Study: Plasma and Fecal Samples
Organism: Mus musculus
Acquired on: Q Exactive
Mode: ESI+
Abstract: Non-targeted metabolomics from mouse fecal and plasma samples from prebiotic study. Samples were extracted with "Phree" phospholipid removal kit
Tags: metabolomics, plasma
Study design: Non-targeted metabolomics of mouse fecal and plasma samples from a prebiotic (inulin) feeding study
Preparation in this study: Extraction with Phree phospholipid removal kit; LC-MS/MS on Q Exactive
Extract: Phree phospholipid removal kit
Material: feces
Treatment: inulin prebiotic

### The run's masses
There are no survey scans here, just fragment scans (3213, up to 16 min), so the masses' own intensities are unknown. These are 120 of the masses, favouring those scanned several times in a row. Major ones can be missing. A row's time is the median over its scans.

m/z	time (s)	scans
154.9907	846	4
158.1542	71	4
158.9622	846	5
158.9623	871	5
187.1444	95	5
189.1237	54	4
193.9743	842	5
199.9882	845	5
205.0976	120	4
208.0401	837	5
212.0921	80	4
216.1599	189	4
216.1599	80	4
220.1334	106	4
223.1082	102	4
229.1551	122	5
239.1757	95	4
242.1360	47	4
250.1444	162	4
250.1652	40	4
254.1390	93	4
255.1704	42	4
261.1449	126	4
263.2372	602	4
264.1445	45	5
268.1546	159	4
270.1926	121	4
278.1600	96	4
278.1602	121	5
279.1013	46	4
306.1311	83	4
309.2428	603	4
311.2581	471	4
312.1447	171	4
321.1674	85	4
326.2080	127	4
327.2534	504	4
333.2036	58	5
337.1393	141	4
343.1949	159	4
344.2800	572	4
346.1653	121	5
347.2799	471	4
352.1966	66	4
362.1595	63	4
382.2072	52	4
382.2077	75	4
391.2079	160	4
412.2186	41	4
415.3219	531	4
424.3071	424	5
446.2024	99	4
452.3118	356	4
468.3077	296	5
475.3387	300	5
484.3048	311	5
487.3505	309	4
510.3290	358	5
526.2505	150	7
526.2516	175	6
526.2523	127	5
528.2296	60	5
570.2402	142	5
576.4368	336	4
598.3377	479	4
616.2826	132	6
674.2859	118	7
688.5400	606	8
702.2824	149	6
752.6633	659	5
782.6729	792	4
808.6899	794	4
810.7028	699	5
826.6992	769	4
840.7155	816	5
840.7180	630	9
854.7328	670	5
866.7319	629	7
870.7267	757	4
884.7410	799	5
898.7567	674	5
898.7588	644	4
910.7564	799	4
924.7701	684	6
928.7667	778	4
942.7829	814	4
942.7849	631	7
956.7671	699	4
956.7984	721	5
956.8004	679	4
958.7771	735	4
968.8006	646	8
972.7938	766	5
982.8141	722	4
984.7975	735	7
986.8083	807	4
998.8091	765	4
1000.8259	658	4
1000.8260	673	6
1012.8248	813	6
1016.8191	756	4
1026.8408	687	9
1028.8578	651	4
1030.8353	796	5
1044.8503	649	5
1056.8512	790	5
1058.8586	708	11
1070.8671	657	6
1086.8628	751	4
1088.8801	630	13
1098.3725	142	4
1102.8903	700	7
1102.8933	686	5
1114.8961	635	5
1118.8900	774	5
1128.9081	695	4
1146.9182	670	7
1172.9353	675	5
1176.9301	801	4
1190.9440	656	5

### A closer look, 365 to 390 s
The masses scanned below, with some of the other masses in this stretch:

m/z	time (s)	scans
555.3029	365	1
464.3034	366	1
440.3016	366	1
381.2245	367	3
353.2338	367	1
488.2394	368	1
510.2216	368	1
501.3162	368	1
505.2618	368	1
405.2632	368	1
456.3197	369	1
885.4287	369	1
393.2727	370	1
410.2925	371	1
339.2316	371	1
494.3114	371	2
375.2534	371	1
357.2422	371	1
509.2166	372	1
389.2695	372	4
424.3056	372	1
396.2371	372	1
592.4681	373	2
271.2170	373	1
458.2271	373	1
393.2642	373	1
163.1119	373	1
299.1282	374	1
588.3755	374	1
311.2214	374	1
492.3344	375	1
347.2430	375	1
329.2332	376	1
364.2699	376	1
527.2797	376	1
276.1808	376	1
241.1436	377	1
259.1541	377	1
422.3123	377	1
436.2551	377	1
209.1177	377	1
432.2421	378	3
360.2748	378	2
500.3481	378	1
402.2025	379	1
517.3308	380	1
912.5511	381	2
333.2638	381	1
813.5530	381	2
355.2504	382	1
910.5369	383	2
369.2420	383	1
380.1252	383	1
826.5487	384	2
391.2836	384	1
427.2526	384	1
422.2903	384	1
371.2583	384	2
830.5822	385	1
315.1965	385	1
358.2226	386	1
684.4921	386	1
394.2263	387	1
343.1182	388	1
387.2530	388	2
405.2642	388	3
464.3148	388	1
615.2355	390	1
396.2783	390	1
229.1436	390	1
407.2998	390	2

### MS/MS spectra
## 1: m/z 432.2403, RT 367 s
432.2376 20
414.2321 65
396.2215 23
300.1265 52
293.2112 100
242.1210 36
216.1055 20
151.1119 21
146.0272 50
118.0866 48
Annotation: C21H38NO6S+; most likely C21H37NO6S as [M+H]+. No structure assigned. Confidence 0.91.
Assigned peaks: m/z 118.0866 C5H12NO2+ | m/z 146.0272 C5H8NO2S+ | m/z 151.1119 C10H15O+ | m/z 216.1055 C10H18NO2S+ | m/z 242.1210 C12H20NO2S+ | m/z 293.2112 C18H29O3+ | m/z 300.1265 C14H22NO4S+ | m/z 396.2215 C21H34NO4S+ (loss of 2 H2O) | m/z 414.2321 C21H36NO5S+ (loss of H2O) | m/z 432.2376 C21H38NO6S+ precursor

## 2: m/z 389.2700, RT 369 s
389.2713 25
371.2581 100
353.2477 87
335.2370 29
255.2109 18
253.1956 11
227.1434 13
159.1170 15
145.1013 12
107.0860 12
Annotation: Composition C24H37O4+; not identified further. A better scan would help confirm this. Confidence 0.94.
Assigned peaks: m/z 107.0860 C8H11+ | m/z 145.1013 C11H13+ | m/z 159.1170 C12H15+ | m/z 227.1434 C16H19O+ | m/z 253.1956 C19H25+ | m/z 255.2109 C19H27+ | m/z 335.2370 C24H31O+ (loss of 3 H2O) | m/z 353.2477 C24H33O2+ (loss of 2 H2O) | m/z 371.2581 C24H35O3+ (loss of H2O) | m/z 389.2713 C24H37O4+ precursor

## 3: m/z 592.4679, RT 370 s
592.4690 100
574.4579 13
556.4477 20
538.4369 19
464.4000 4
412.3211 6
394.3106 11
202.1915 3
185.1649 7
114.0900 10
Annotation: C34H62N3O5+; most likely C34H61N3O5 as [M+H]+. No structure assigned. Confidence 0.95. Class: Steroids and steroid derivatives.
Assigned peaks: m/z 185.1649 C10H21N2O+ | m/z 202.1915 C10H24N3O+ | m/z 394.3106 C24H42O4+• | m/z 464.4000 C31H50N3+ | m/z 538.4369 C34H56N3O2+ (loss of 3 H2O) | m/z 556.4477 C34H58N3O3+ (loss of 2 H2O) | m/z 574.4579 C34H60N3O4+ (loss of H2O) | m/z 592.4690 C34H62N3O5+ precursor
Ranked candidates for C34H61N3O5 [M+H]+: CCCC(=O)N(CCCN)CCCNC(=O)CCC(C)C1CCC2C3C(O)CC4CC(O)CCC4(C)C3CC(O)C12C: 21% | none of these: 79%

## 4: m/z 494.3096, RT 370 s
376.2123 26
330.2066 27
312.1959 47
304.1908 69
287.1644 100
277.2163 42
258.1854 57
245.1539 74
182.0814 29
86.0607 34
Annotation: C27H44NO7+; most likely C27H43NO7 as [M+H]+. No structure assigned. Confidence 0.88.
Assigned peaks: m/z 86.0607 C4H8NO+ | m/z 182.0814 C9H12NO3+ | m/z 245.1539 C16H21O2+ | m/z 258.1854 C17H24NO+ | m/z 277.2163 C18H29O2+ | m/z 287.1644 C18H23O3+ | m/z 304.1908 C18H26NO3+ | m/z 330.2066 C20H28NO3+ | m/z 376.2123 C21H30NO5+

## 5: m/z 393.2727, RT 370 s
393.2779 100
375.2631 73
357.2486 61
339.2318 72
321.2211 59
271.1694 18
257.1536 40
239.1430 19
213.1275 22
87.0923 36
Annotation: Best ion formula, uncertain: C22H37N2O4+. A better scan would help confirm this.

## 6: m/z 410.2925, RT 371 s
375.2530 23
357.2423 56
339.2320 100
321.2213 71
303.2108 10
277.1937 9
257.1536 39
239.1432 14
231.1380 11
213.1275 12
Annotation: C23H40NO5+; most likely C23H36O5 as [M+NH4]+. No structure assigned. Confidence 0.98. Class: Steroids and steroid derivatives.
Assigned peaks: m/z 213.1275 C15H17O+ | m/z 321.2213 C23H29O+ | m/z 339.2320 C23H31O2+ | m/z 357.2423 C23H33O3+ (loss of 2 H2O + NH3) | m/z 375.2530 C23H35O4+ (loss of H2O + NH3)
Ranked candidates for C23H36O5 [M+NH4]+: CC(CC(=O)O)C1CCC2C3C(=O)CC4CC(O)CCC4(C)C3CC(O)C12C: 48% | CC12CCC(O)CC1CC(=O)C1C2CC(O)C2(C)C(CCCC(=O)O)CCC12: 5% | CC(CCC(=O)O)C1CCC2C3C(O)CC4CC(O)CCC4(C)C3CC3OC312: 4% | none of these: 43%

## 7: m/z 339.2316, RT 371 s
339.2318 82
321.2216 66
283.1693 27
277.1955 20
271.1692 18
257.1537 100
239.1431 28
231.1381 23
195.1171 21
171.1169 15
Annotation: Best ion formula, uncertain: C23H31O2+. Confidence 0.81.
Assigned peaks: m/z 171.1169 C13H15+ | m/z 195.1171 C15H15+ | m/z 231.1381 C15H19O2+ | m/z 239.1431 C17H19O+ | m/z 257.1537 C17H21O2+ (loss of C6H10) | m/z 271.1692 C18H23O2+ (loss of C5H8) | m/z 277.1955 C21H25+ (loss of C2H6O2) | m/z 283.1693 C19H23O2+ (loss of C4H8) | m/z 321.2216 C23H29O+ (loss of H2O) | m/z 339.2318 C23H31O2+ precursor

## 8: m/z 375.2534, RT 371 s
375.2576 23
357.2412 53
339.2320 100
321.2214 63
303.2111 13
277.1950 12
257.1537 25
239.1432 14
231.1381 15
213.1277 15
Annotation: Composition C23H35O4+; not identified further. Confidence 1.00. Class: Steroids and steroid derivatives.
Assigned peaks: m/z 213.1277 C15H17O+ | m/z 231.1381 C15H19O2+ | m/z 257.1537 C17H21O2+ | m/z 277.1950 C21H25+ | m/z 303.2111 C23H27+ | m/z 321.2214 C23H29O+ (loss of 3 H2O) | m/z 339.2320 C23H31O2+ (loss of 2 H2O) | m/z 375.2576 C23H35O4+ precursor
Ranked candidates: CC(CC(=O)O)C1CCC2C3C(=O)CC4CC(O)CCC4(C)C3CC(O)C12C as [M+H-H2O]+: 40% | CC12CCC(O)CC1CCC1C2CC(O)C2(C)C(C3=CC(=O)OC3)CCC12 as [M+H]+: 7% | Digitoxigenin, CC12CCC(O)CC1CCC1C2CCC2(C)C(C3=CC(=O)OC3)CCC12O as [M+H]+: 4% | CC12CCC(O)CC1CC(=O)C1C2CC(O)C2(C)C(CCCC(=O)O)CCC12 as [M+H-H2O]+: 3% | none of these: 46%

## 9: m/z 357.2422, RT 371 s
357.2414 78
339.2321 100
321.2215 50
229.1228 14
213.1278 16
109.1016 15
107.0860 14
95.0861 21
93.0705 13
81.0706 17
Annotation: Composition C23H33O3+; not identified further. Confidence 1.00. Class: Steroids and steroid derivatives.
Assigned peaks: m/z 81.0706 C6H9+ | m/z 93.0705 C7H9+ | m/z 95.0861 C7H11+ | m/z 107.0860 C8H11+ | m/z 109.1016 C8H13+ | m/z 213.1278 C15H17O+ | m/z 229.1228 C15H17O2+ | m/z 321.2215 C23H29O+ (loss of 2 H2O) | m/z 339.2321 C23H31O2+ (loss of H2O) | m/z 357.2414 C23H33O3+ precursor

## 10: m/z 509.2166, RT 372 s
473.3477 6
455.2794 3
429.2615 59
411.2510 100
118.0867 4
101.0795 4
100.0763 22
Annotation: C24H38NaO8S+; most likely C24H38O8S as [M+Na]+. No structure assigned. Confidence 0.93. Class: Steroids and steroid derivatives.
Assigned peaks: m/z 411.2510 C24H36NaO4+ (loss of H2O4S) | m/z 429.2615 C24H38NaO5+ (loss of SO3)
Ranked candidates for C24H38O8S [M+Na]+: CC(CCC(=O)O)C1CCC2C3C(OS(=O)(=O)O)CC4CC(=O)CCC4(C)C3CC(O)C12C: 6% | CC(CCC(=O)O)C1CCC2C3C(O)C=C4CC(OS(=O)(=O)O)CCC4(C)C3CC(O)C12C (in silico): 4% | none of these: 90%

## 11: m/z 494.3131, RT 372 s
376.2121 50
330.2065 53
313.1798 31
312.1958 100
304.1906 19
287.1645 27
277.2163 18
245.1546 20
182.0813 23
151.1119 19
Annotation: C27H44NO7+; most likely C27H43NO7 as [M+H]+. No structure assigned. Confidence 0.73.
Assigned peaks: m/z 151.1119 C10H15O+ | m/z 182.0813 C9H12NO3+ | m/z 245.1546 C16H21O2+ | m/z 277.2163 C18H29O2+ | m/z 287.1645 C18H23O3+ | m/z 304.1906 C18H26NO3+ | m/z 330.2065 C20H28NO3+ | m/z 376.2121 C21H30NO5+

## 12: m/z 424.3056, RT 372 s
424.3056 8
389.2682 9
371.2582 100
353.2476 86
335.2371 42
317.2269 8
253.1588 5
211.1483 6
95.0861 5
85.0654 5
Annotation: Likely 3-Dehydrocholic acid, CC(CCC(=O)O)C1CCC2C3C(O)CC4CC(=O)CCC4(C)C3CC(O)C12C or a close isomer (C24H38O5, [M+NH4]+). Confidence 0.86. Class: Steroids and steroid derivatives.
Assigned peaks: m/z 85.0654 C5H9O+ | m/z 95.0861 C7H11+ | m/z 211.1483 C16H19+ | m/z 335.2371 C24H31O+ | m/z 353.2476 C24H33O2+ | m/z 371.2582 C24H35O3+ (loss of 2 H2O + NH3) | m/z 389.2682 C24H37O4+ (loss of H2O + NH3) | m/z 424.3056 C24H42NO5+ precursor
Ranked candidates for C24H38O5 [M+NH4]+: 3-Dehydrocholic acid, CC(CCC(=O)O)C1CCC2C3C(O)CC4CC(=O)CCC4(C)C3CC(O)C12C: 19% | none of these: 81%

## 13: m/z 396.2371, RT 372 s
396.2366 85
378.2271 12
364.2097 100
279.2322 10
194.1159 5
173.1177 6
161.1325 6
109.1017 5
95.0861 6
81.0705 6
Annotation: Best ion formula, uncertain: C19H35NNaO6+. Confidence 0.76.
Assigned peaks: m/z 81.0705 C6H9+ | m/z 95.0861 C7H11+ | m/z 109.1017 C8H13+ | m/z 161.1325 C12H17+ | m/z 173.1177 C9H17O3+ | m/z 194.1159 C9H17NNaO2+ | m/z 279.2322 C18H31O2+ | m/z 364.2097 C18H31NNaO5+ (loss of CH4O) | m/z 378.2271 C19H33NNaO5+ (loss of H2O) | m/z 396.2366 C19H35NNaO6+ precursor

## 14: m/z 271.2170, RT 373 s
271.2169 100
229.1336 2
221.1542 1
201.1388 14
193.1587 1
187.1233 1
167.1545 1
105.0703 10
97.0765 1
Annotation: Composition C18H27N2+; not identified further. Confidence 0.97. Class: Azoles.
Assigned peaks: m/z 97.0765 C5H9N2+ | m/z 105.0703 C8H9+ | m/z 167.1545 C10H19N2+ | m/z 201.1388 C13H17N2+ (loss of C5H10) | m/z 271.2169 C18H27N2+ precursor

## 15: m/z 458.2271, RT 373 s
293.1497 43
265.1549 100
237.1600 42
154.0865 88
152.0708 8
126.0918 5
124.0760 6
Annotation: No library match. Tentative formulas, best first: C24H32N3O6+, score 0.10. Small ions: 124.0760 C7H10NO+.

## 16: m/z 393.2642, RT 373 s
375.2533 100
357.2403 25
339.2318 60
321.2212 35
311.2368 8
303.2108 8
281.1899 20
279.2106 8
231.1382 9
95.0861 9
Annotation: C23H37O5+; most likely C23H36O5 as [M+H]+. No structure assigned. Confidence 0.92.
Assigned peaks: m/z 95.0861 C7H11+ | m/z 231.1382 C15H19O2+ | m/z 279.2106 C21H27+ | m/z 281.1899 C20H25O+ | m/z 303.2108 C23H27+ | m/z 311.2368 C22H31O+ | m/z 321.2212 C23H29O+ | m/z 339.2318 C23H31O2+ (loss of 3 H2O) | m/z 375.2533 C23H35O4+ (loss of H2O)
Ranked candidates for C23H36O5 [M+H]+: CC(CC(=O)O)C1CCC2C3C(=O)CC4CC(O)CCC4(C)C3CC(O)C12C: 17% | 20,22-dihydrodigoxigenin, CC12CCC(O)CC1CCC1C2CC(O)C2(C)C(C3COC(=O)C3)CCC12O: 12% | none of these: 71%

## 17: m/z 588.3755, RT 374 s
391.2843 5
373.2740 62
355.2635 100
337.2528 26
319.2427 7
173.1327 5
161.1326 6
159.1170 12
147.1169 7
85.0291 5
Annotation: C30H54NO10+; most likely C30H50O10 as [M+NH4]+. No structure assigned. Some main peaks are unassigned, so the spectrum may be mixed.

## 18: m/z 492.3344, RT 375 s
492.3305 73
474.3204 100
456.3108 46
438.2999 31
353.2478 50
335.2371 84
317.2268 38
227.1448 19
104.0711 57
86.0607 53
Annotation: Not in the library, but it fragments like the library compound (CC(CCC(=O)OCC(C)(C)N)C1CCC2C3C(=O)CC4CC(O)CCC4(C)C3CC(O)C12C) offset by +13.9793 = +O -H2. Likely C28H45NO6, observed as [M+H]+. Suggests CH2 oxidized to a carbonyl. Treat the relationship as a lead only.
Assigned peaks: m/z 86.0607 C4H8NO+ | m/z 104.0711 C4H10NO2+ | m/z 456.3108 C28H42NO4+ (loss of 2 H2O) | m/z 474.3204 C28H44NO5+ (loss of H2O) | m/z 492.3305 C28H46NO6+ precursor

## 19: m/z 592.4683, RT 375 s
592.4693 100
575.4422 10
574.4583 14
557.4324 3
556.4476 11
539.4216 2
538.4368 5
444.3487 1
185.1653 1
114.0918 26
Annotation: Composition C34H62N3O5+; not identified further. Confidence 1.00. Class: Steroids and steroid derivatives.
Assigned peaks: m/z 114.0918 C6H12NO+ | m/z 185.1653 C10H21N2O+ | m/z 538.4368 C34H56N3O2+ (loss of 3 H2O) | m/z 539.4216 C34H55N2O3+ (loss of 2 H2O + NH3) | m/z 556.4476 C34H58N3O3+ (loss of 2 H2O) | m/z 557.4324 C34H57N2O4+ (loss of H2O + NH3) | m/z 574.4583 C34H60N3O4+ (loss of H2O) | m/z 575.4422 C34H59N2O5+ (loss of NH3) | m/z 592.4693 C34H62N3O5+ precursor

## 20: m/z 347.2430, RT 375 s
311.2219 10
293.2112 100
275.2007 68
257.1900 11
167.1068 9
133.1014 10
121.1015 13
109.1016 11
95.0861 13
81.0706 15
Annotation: C18H35O6+; most likely C18H34O6 as [M+H]+. No structure assigned. Confidence 0.99. Class: Fatty Acyls.
Assigned peaks: m/z 81.0706 C6H9+ | m/z 95.0861 C7H11+ | m/z 109.1016 C8H13+ | m/z 121.1015 C9H13+ | m/z 133.1014 C10H13+ | m/z 167.1068 C10H15O2+ | m/z 257.1900 C18H25O+ | m/z 275.2007 C18H27O2+ | m/z 293.2112 C18H29O3+ (loss of 3 H2O) | m/z 311.2219 C18H31O4+ (loss of 2 H2O)

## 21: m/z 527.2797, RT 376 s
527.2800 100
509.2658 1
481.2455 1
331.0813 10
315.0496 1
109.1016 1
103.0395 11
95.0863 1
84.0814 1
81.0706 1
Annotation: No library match. No formula scored well. Small ions: 109.1016 C8H13+, 103.0395 C4H7O3+, 95.0863 C7H11+, 84.0814 C5H10N+, 81.0706 C6H9+.

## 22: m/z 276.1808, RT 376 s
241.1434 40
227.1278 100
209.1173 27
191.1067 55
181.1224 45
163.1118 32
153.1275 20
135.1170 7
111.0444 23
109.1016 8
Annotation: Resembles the [M+NH4]+ spectrum of 4-Oxododecanedioic acid (O=C(O)CCCCCCCC(=O)CCC(=O)O, m/z 262.1649); the precursor differs by +CH2. Ion C13H26NO5+, neutral C13H22O5. Suggests one more CH2 (methylated form or homolog). The scaffold is a hypothesis.
Assigned peaks: m/z 109.1016 C8H13+ | m/z 111.0444 C6H7O2+ | m/z 135.1170 C10H15+ | m/z 153.1275 C10H17O+ | m/z 163.1118 C11H15O+ | m/z 181.1224 C11H17O2+ | m/z 191.1067 C12H15O2+ | m/z 209.1173 C12H17O3+ | m/z 227.1278 C12H19O4+ | m/z 241.1434 C13H21O4+ (loss of H2O + NH3)

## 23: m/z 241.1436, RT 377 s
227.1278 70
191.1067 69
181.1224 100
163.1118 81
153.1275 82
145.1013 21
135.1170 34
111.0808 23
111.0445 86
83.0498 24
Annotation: Appears at about the same time as scan 22, and together they fit one molecule, C13H22O5, as [M+NH4]+ there and [M+H-H2O]+ here. The ion is then C13H21O4+.
Assigned peaks: m/z 83.0498 C5H7O+ | m/z 111.0445 C6H7O2+ | m/z 111.0808 C7H11O+ | m/z 135.1170 C10H15+ | m/z 145.1013 C11H13+ | m/z 153.1275 C10H17O+ (loss of C3H4O3) | m/z 163.1118 C11H15O+ (loss of C2H6O3) | m/z 181.1224 C11H17O2+ (loss of C2H4O2) | m/z 191.1067 C12H15O2+ | m/z 227.1278 C12H19O4+ (loss of CH2)
Ranked candidates for C13H20O4 [M+H]+: methyl 7-(3-hydroxy-5-oxocyclopenten-1-yl)heptanoate, COC(=O)CCCCCCC1=CC(O)CC1=O: 9% | methyl 7-(2,5-dioxocyclopentyl)heptanoate, COC(=O)CCCCCCC1C(=O)CCC1=O: 9% | methyl 7-(2-methyl-5-oxo-2H-furan-4-yl)heptanoate, COC(=O)CCCCCCC1=CC(C)OC1=O: 4% | methyl 7-(4-hydroxy-5-oxocyclopenten-1-yl)heptanoate, COC(=O)CCCCCCC1=CCC(O)C1=O: 4% | none of these: 74%

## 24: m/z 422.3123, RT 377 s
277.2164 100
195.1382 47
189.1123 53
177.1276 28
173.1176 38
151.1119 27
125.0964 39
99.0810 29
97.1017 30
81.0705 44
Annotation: Probably MG 18:1;O3, C21H40O7, as [M+NH4]+. Confidence 0.83.
Assigned peaks: m/z 81.0705 C6H9+ | m/z 97.1017 C7H13+ | m/z 99.0810 C6H11O+ | m/z 125.0964 C8H13O+ | m/z 151.1119 C10H15O+ | m/z 173.1176 C9H17O3+ | m/z 177.1276 C12H17O+ | m/z 189.1123 C9H17O4+ | m/z 195.1382 C12H19O2+ | m/z 277.2164 C18H29O2+

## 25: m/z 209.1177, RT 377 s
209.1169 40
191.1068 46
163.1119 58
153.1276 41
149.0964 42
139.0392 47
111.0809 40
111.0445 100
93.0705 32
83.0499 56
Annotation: Composition C12H17O3+; not identified further. Confidence 1.00.
Assigned peaks: m/z 83.0499 C5H7O+ | m/z 93.0705 C7H9+ | m/z 111.0445 C6H7O2+ (loss of C6H10O) | m/z 111.0809 C7H11O+ (loss of C5H6O2) | m/z 139.0392 C7H7O3+ (loss of C5H10) | m/z 149.0964 C10H13O+ (loss of C2H4O2) | m/z 153.1276 C10H17O+ (loss of C2O2) | m/z 163.1119 C11H15O+ (loss of CH2O2) | m/z 191.1068 C12H15O2+ (loss of H2O) | m/z 209.1169 C12H17O3+ precursor

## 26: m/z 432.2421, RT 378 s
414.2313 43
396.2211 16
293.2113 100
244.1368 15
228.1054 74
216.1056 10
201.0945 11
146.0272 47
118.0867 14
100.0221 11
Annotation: C21H38NO6S+; most likely C21H37NO6S as [M+H]+. No structure assigned. Confidence 0.91.
Assigned peaks: m/z 100.0221 C4H6NS+ | m/z 118.0867 C5H12NO2+ | m/z 146.0272 C5H8NO2S+ | m/z 201.0945 C10H17O2S+ | m/z 216.1056 C10H18NO2S+ | m/z 228.1054 C11H18NO2S+ | m/z 244.1368 C12H22NO2S+ | m/z 293.2113 C18H29O3+ | m/z 396.2211 C21H34NO4S+ (loss of 2 H2O) | m/z 414.2313 C21H36NO5S+ (loss of H2O)
Ranked candidates for C21H37NO6S [M+H]+: CCCCCC(O)C(C=CC(=O)CCCCCCCC(=O)O)SCC(N)C(=O)O (in silico): 13% | CCCCCC1OC1C(CC(=O)CCCCCCCC(=O)O)SCC(N)C(=O)O (in silico): 7% | none of these: 80%

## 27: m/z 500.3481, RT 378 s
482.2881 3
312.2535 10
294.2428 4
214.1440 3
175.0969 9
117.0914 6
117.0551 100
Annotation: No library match. Tentative formulas, best first: C29H46N3O4+, score 0.62. Top candidate: [M+H]+ of C29H45N3O4. Under C29H46N3O4+: assigned product ions: 312.2535 C18H34NO3+, 294.2428 C18H32NO2+, 175.0969 C8H15O4+, 117.0914 C6H13O2+, 117.0551 C5H9O3+.

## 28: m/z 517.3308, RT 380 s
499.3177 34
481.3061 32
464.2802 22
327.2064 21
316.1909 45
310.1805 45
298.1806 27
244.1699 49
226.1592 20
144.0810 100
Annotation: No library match. No formula scored well. Small ions: 144.0810 C10H10N+.

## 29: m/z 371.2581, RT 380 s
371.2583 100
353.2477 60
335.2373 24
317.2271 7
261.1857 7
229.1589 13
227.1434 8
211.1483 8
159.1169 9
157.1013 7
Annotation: Composition C24H35O3+; not identified further. Confidence 1.00.
Assigned peaks: m/z 157.1013 C12H13+ | m/z 159.1169 C12H15+ | m/z 211.1483 C16H19+ | m/z 227.1434 C16H19O+ | m/z 229.1589 C16H21O+ | m/z 261.1857 C17H25O2+ | m/z 317.2271 C24H29+ (loss of 3 H2O) | m/z 335.2373 C24H31O+ (loss of 2 H2O) | m/z 353.2477 C24H33O2+ (loss of H2O) | m/z 371.2583 C24H35O3+ precursor

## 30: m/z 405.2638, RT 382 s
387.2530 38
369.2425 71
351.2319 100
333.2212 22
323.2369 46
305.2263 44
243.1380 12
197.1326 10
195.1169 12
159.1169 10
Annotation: Putatively 3a-7,12-diketo-cholanic-acid (C24H36O5, [M+H]+): CC(CCC(=O)O)C1CCC2C3C(=O)CC4CC(O)CCC4(C)C3CC(=O)C12C. Compound class: Lipids and lipid-like molecules > Steroids and steroid derivatives.
Assigned peaks: m/z 159.1169 C12H15+ | m/z 195.1169 C15H15+ | m/z 197.1326 C15H17+ | m/z 243.1380 C16H19O2+ | m/z 305.2263 C23H29+ | m/z 323.2369 C23H31O+ | m/z 333.2212 C24H29O+ | m/z 351.2319 C24H31O2+ (loss of 3 H2O) | m/z 369.2425 C24H33O3+ (loss of 2 H2O) | m/z 387.2530 C24H35O4+ (loss of H2O)

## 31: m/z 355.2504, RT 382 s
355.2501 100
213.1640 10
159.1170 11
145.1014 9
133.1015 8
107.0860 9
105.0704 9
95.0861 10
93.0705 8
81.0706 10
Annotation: [M+H]+ of C20H34O5; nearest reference C(CC1(C)C(C)CCC2(CO)C(C(=O)O)=CCCC21)C(CO)CCO, or a close isomer. Class: Lipids and lipid-like molecules > Prenol lipids.
Assigned peaks: m/z 81.0706 C6H9+ | m/z 93.0705 C7H9+ | m/z 95.0861 C7H11+ | m/z 105.0704 C8H9+ | m/z 107.0860 C8H11+ | m/z 133.1015 C10H13+ | m/z 145.1014 C11H13+ | m/z 159.1170 C12H15+ | m/z 355.2501 C20H35O5+ precursor

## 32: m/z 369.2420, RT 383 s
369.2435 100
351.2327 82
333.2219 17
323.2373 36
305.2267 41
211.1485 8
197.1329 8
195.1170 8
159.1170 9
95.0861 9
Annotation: Composition C24H33O3+; not identified further. Confidence 1.00. Class: Steroids and steroid derivatives. Possibly formed in the source.
Assigned peaks: m/z 95.0861 C7H11+ | m/z 159.1170 C12H15+ | m/z 195.1170 C15H15+ | m/z 197.1329 C15H17+ | m/z 211.1485 C16H19+ | m/z 305.2267 C23H29+ (loss of CH2O2 + H2O) | m/z 323.2373 C23H31O+ (loss of CH2O2) | m/z 333.2219 C24H29O+ (loss of 2 H2O) | m/z 351.2327 C24H31O2+ (loss of H2O) | m/z 369.2435 C24H33O3+ precursor

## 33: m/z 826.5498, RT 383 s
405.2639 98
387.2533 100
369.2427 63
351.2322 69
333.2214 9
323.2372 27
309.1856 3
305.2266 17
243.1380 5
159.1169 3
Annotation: Elutes with scan 30, and the two masses fit one molecule, C24H36O5, as [M+H]+ there and [2M+NH4]+ here. [2M+NH4]+ of C24H36O5; a weak lead is 3a-7,12-diketo-cholanic-acid, CC(CCC(=O)O)C1CCC2C3C(=O)CC4CC(O)CCC4(C)C3CC(=O)C12C or something close to it. Confidence 0.57. Class: Steroids and steroid derivatives. Another ion of the same compound would help confirm this.
Assigned peaks: m/z 243.1380 C16H19O2+ | m/z 305.2266 C23H29+ | m/z 323.2372 C23H31O+ | m/z 333.2214 C24H29O+ | m/z 351.2322 C24H31O2+ | m/z 369.2427 C24H33O3+ | m/z 387.2533 C24H35O4+ | m/z 405.2639 C24H37O5+

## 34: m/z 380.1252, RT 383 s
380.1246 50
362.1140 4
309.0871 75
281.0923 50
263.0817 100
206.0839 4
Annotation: C20H18N3O5+; most likely C20H17N3O5 as [M+H]+. No structure assigned. Confidence 0.99.
Assigned peaks: m/z 263.0817 C16H11N2O2+ | m/z 281.0923 C16H13N2O3+ (loss of C4H5NO2) | m/z 309.0871 C17H13N2O4+ (loss of C3H5NO) | m/z 362.1140 C20H16N3O4+ (loss of H2O) | m/z 380.1246 C20H18N3O5+ precursor
Ranked candidates for C20H17N3O5 [M+H]+: CC(NC(=O)c1cc2c([nH]c3ccccc32)c(-c2ccc(CO)o2)n1)C(=O)O (in silico): 20% | none of these: 80%

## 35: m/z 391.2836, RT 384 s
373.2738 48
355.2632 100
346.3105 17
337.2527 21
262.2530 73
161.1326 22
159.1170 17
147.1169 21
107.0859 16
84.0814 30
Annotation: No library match. No formula scored well. Precursor loses H2O to 373.2738, 2 H2O to 355.2632, 3 H2O to 337.2527. Small ions: 161.1326 C12H17+, 159.1170 C12H15+, 147.1169 C11H15+, 107.0859 C8H11+, 84.0814 C5H10N+.

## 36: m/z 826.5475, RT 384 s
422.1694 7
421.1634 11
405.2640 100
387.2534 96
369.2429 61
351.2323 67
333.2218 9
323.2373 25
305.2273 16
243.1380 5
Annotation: Comes out with scan 30, and together they fit one molecule, C24H36O5, as [M+H]+ there and [2M+NH4]+ here. [2M+NH4]+ of C24H36O5; a weak lead is 3a-7,12-diketo-cholanic-acid, CC(CCC(=O)O)C1CCC2C3C(=O)CC4CC(O)CCC4(C)C3CC(=O)C12C or something close to it. Confidence 0.62. Class: Steroids and steroid derivatives. Another ion of the same compound would help confirm this.
Assigned peaks: m/z 243.1380 C16H19O2+ | m/z 305.2273 C23H29+ | m/z 323.2373 C23H31O+ | m/z 333.2218 C24H29O+ | m/z 351.2323 C24H31O2+ | m/z 369.2429 C24H33O3+ | m/z 387.2534 C24H35O4+ | m/z 405.2640 C24H37O5+

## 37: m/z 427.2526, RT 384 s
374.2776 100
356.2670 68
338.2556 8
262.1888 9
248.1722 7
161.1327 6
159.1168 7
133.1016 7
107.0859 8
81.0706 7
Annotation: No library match. No formula scored well. Small ions: 161.1327 C12H17+, 159.1168 C12H15+, 133.1016 C10H13+, 107.0859 C8H11+, 81.0706 C6H9+.

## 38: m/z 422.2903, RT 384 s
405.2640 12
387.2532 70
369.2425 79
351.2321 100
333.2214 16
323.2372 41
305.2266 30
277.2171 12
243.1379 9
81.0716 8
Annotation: Appears at about the same time as scan 30, and together they fit one molecule, C24H36O5, as [M+H]+ there and [M+NH4]+ here. [M+NH4]+ of C24H36O5; a weak lead is 3a-7,12-diketo-cholanic-acid, CC(CCC(=O)O)C1CCC2C3C(=O)CC4CC(O)CCC4(C)C3CC(=O)C12C or something close to it. Confidence 0.62. Class: Steroids and steroid derivatives.
Assigned peaks: m/z 277.2171 C18H29O2+ | m/z 305.2266 C23H29+ | m/z 323.2372 C23H31O+ | m/z 333.2214 C24H29O+ | m/z 351.2321 C24H31O2+ | m/z 369.2425 C24H33O3+ (loss of 2 H2O + NH3) | m/z 387.2532 C24H35O4+ (loss of H2O + NH3) | m/z 405.2640 C24H37O5+ (loss of NH3)
Ranked candidates for C24H36O5 [M+NH4]+: 3a-7,12-diketo-cholanic-acid, CC(CCC(=O)O)C1CCC2C3C(=O)CC4CC(O)CCC4(C)C3CC(=O)C12C: 33% | 3alpha-Hydroxy-1,7-dioxo-5beta-cholan-24-oic Acid, CC(CCC(=O)O)C1CCC2C3C(=O)CC4CC(O)CC(=O)C4(C)C3CCC12C: 5% | CC(CCC(=O)O)C1CCC2C3CC(=O)C4CC(=O)CCC4(C)C3CC(O)C12C: 3% | none of these: 59%

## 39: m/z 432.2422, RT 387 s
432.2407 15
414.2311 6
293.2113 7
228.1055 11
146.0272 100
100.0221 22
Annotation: C21H38NO6S+; most likely C21H37NO6S as [M+H]+. No structure assigned. A better scan would help confirm this. Confidence 0.85.
Assigned peaks: m/z 100.0221 C4H6NS+ | m/z 146.0272 C5H8NO2S+ | m/z 228.1055 C11H18NO2S+ | m/z 293.2113 C18H29O3+ | m/z 414.2311 C21H36NO5S+ (loss of H2O) | m/z 432.2407 C21H38NO6S+ precursor
Ranked candidates for C21H37NO6S [M+H]+: CCCCCC(O)C(C=CC(=O)CCCCCCCC(=O)O)SCC(N)C(=O)O (in silico): 10% | CCCCCC1OC1C(CC(=O)CCCCCCCC(=O)O)SCC(N)C(=O)O (in silico): 6% | none of these: 84%

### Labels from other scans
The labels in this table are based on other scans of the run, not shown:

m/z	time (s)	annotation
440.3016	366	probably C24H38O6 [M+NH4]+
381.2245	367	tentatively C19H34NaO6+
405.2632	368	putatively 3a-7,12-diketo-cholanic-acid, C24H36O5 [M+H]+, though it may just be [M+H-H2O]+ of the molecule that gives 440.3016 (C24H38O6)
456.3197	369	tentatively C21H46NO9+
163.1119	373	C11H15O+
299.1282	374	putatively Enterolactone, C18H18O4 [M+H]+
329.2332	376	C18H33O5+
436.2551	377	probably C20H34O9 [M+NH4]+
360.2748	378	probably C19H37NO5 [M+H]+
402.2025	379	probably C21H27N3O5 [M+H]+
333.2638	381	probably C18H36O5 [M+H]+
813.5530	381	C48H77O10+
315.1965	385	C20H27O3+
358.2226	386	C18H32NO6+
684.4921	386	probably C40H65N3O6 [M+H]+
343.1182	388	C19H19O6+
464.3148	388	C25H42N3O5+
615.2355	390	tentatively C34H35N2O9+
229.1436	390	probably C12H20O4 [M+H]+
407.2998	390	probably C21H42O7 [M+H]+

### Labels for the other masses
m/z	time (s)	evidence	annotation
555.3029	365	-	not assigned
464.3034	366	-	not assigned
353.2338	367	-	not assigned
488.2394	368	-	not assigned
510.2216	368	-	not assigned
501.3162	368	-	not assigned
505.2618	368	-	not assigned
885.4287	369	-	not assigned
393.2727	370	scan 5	tentatively C22H37N2O4+
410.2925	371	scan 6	probably C23H36O5 [M+NH4]+
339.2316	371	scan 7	tentatively C23H31O2+
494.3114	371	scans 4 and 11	probably C27H43NO7 [M+H]+
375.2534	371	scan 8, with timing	probably [M+H-H2O]+ of the molecule that gives 393.2642 (C23H36O5)
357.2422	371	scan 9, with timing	probably [M+H-2H2O]+ of the molecule that gives 393.2642 (C23H36O5)
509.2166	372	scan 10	probably C24H38O8S [M+Na]+
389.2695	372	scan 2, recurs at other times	probably C24H37O4+ (perhaps background, or a peak's tail)
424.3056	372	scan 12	likely 3-Dehydrocholic acid or an isomer, C24H38O5 [M+NH4]+
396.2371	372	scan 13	tentatively C19H35NNaO6+
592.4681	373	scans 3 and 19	probably C34H61N3O5 [M+H]+
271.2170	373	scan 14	C18H27N2+
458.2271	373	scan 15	not assigned
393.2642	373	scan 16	probably C23H36O5 [M+H]+
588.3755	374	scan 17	probably C30H50O10 [M+NH4]+ (the spectrum may be mixed)
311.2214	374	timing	probably [M+H-2H2O]+ of the molecule that gives 347.2430 (C18H34O6)
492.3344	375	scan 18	probably C28H45NO6 [M+H]+
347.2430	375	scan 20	probably C18H34O6 [M+H]+
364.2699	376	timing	probably [M+NH4]+ of the molecule that gives 347.2430 (C18H34O6)
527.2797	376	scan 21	not assigned
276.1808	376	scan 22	probably C13H22O5 [M+NH4]+
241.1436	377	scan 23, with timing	probably [M+H-H2O]+ of the molecule that gives 276.1808 (C13H22O5)
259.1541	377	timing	probably [M+H]+ of the molecule that gives 276.1808 (C13H22O5)
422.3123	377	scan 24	likely MG 18:1;O3, C21H40O7 [M+NH4]+
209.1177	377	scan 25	C12H17O3+
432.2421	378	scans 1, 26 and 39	probably C21H37NO6S [M+H]+
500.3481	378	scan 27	not assigned
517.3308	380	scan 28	not assigned
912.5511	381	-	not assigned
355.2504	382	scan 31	tentatively CC1CCC2(CO)C(C(=O)O)=CCCC2C1(C)CCC(CO)CCO or an isomer, C20H34O5 [M+H]+
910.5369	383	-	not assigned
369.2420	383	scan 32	C24H33O3+
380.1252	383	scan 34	probably C20H17N3O5 [M+H]+
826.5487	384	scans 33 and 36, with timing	probably [2M+NH4]+ of the molecule that gives 405.2642 (putatively 3a-7,12-diketo-cholanic-acid)
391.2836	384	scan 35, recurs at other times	not assigned (perhaps background, or a peak's tail)
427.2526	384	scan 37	not assigned
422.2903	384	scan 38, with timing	probably [M+NH4]+ of the molecule that gives 405.2642 (putatively 3a-7,12-diketo-cholanic-acid)
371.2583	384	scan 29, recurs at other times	C24H35O3+ (perhaps background, or a peak's tail)
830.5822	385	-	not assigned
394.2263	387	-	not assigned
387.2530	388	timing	probably [M+H-H2O]+ of the molecule that gives 405.2642 (putatively 3a-7,12-diketo-cholanic-acid)
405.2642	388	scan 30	putatively 3a-7,12-diketo-cholanic-acid, C24H36O5 [M+H]+
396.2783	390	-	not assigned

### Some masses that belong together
- At 373 s, 3 masses probably come from one molecule, C23H36O5: 393.2642 [M+H]+, 375.2534 [M+H-H2O]+ and 357.2422 [M+H-2H2O]+.
- At 375 s, 3 masses probably come from one molecule, C18H34O6: 347.2430 [M+H]+, 364.2699 [M+NH4]+ and 311.2214 [M+H-2H2O]+.
- At 376 s, 3 masses probably come from one molecule, C13H22O5: 276.1808 [M+NH4]+, 259.1541 [M+H]+ and 241.1436 [M+H-H2O]+.
- At 388 s, 4 masses probably come from one molecule, putatively 3a-7,12-diketo-cholanic-acid (C24H36O5): 405.2642 [M+H]+, 422.2903 [M+NH4]+, 387.2530 [M+H-H2O]+ and 826.5487 [2M+NH4]+.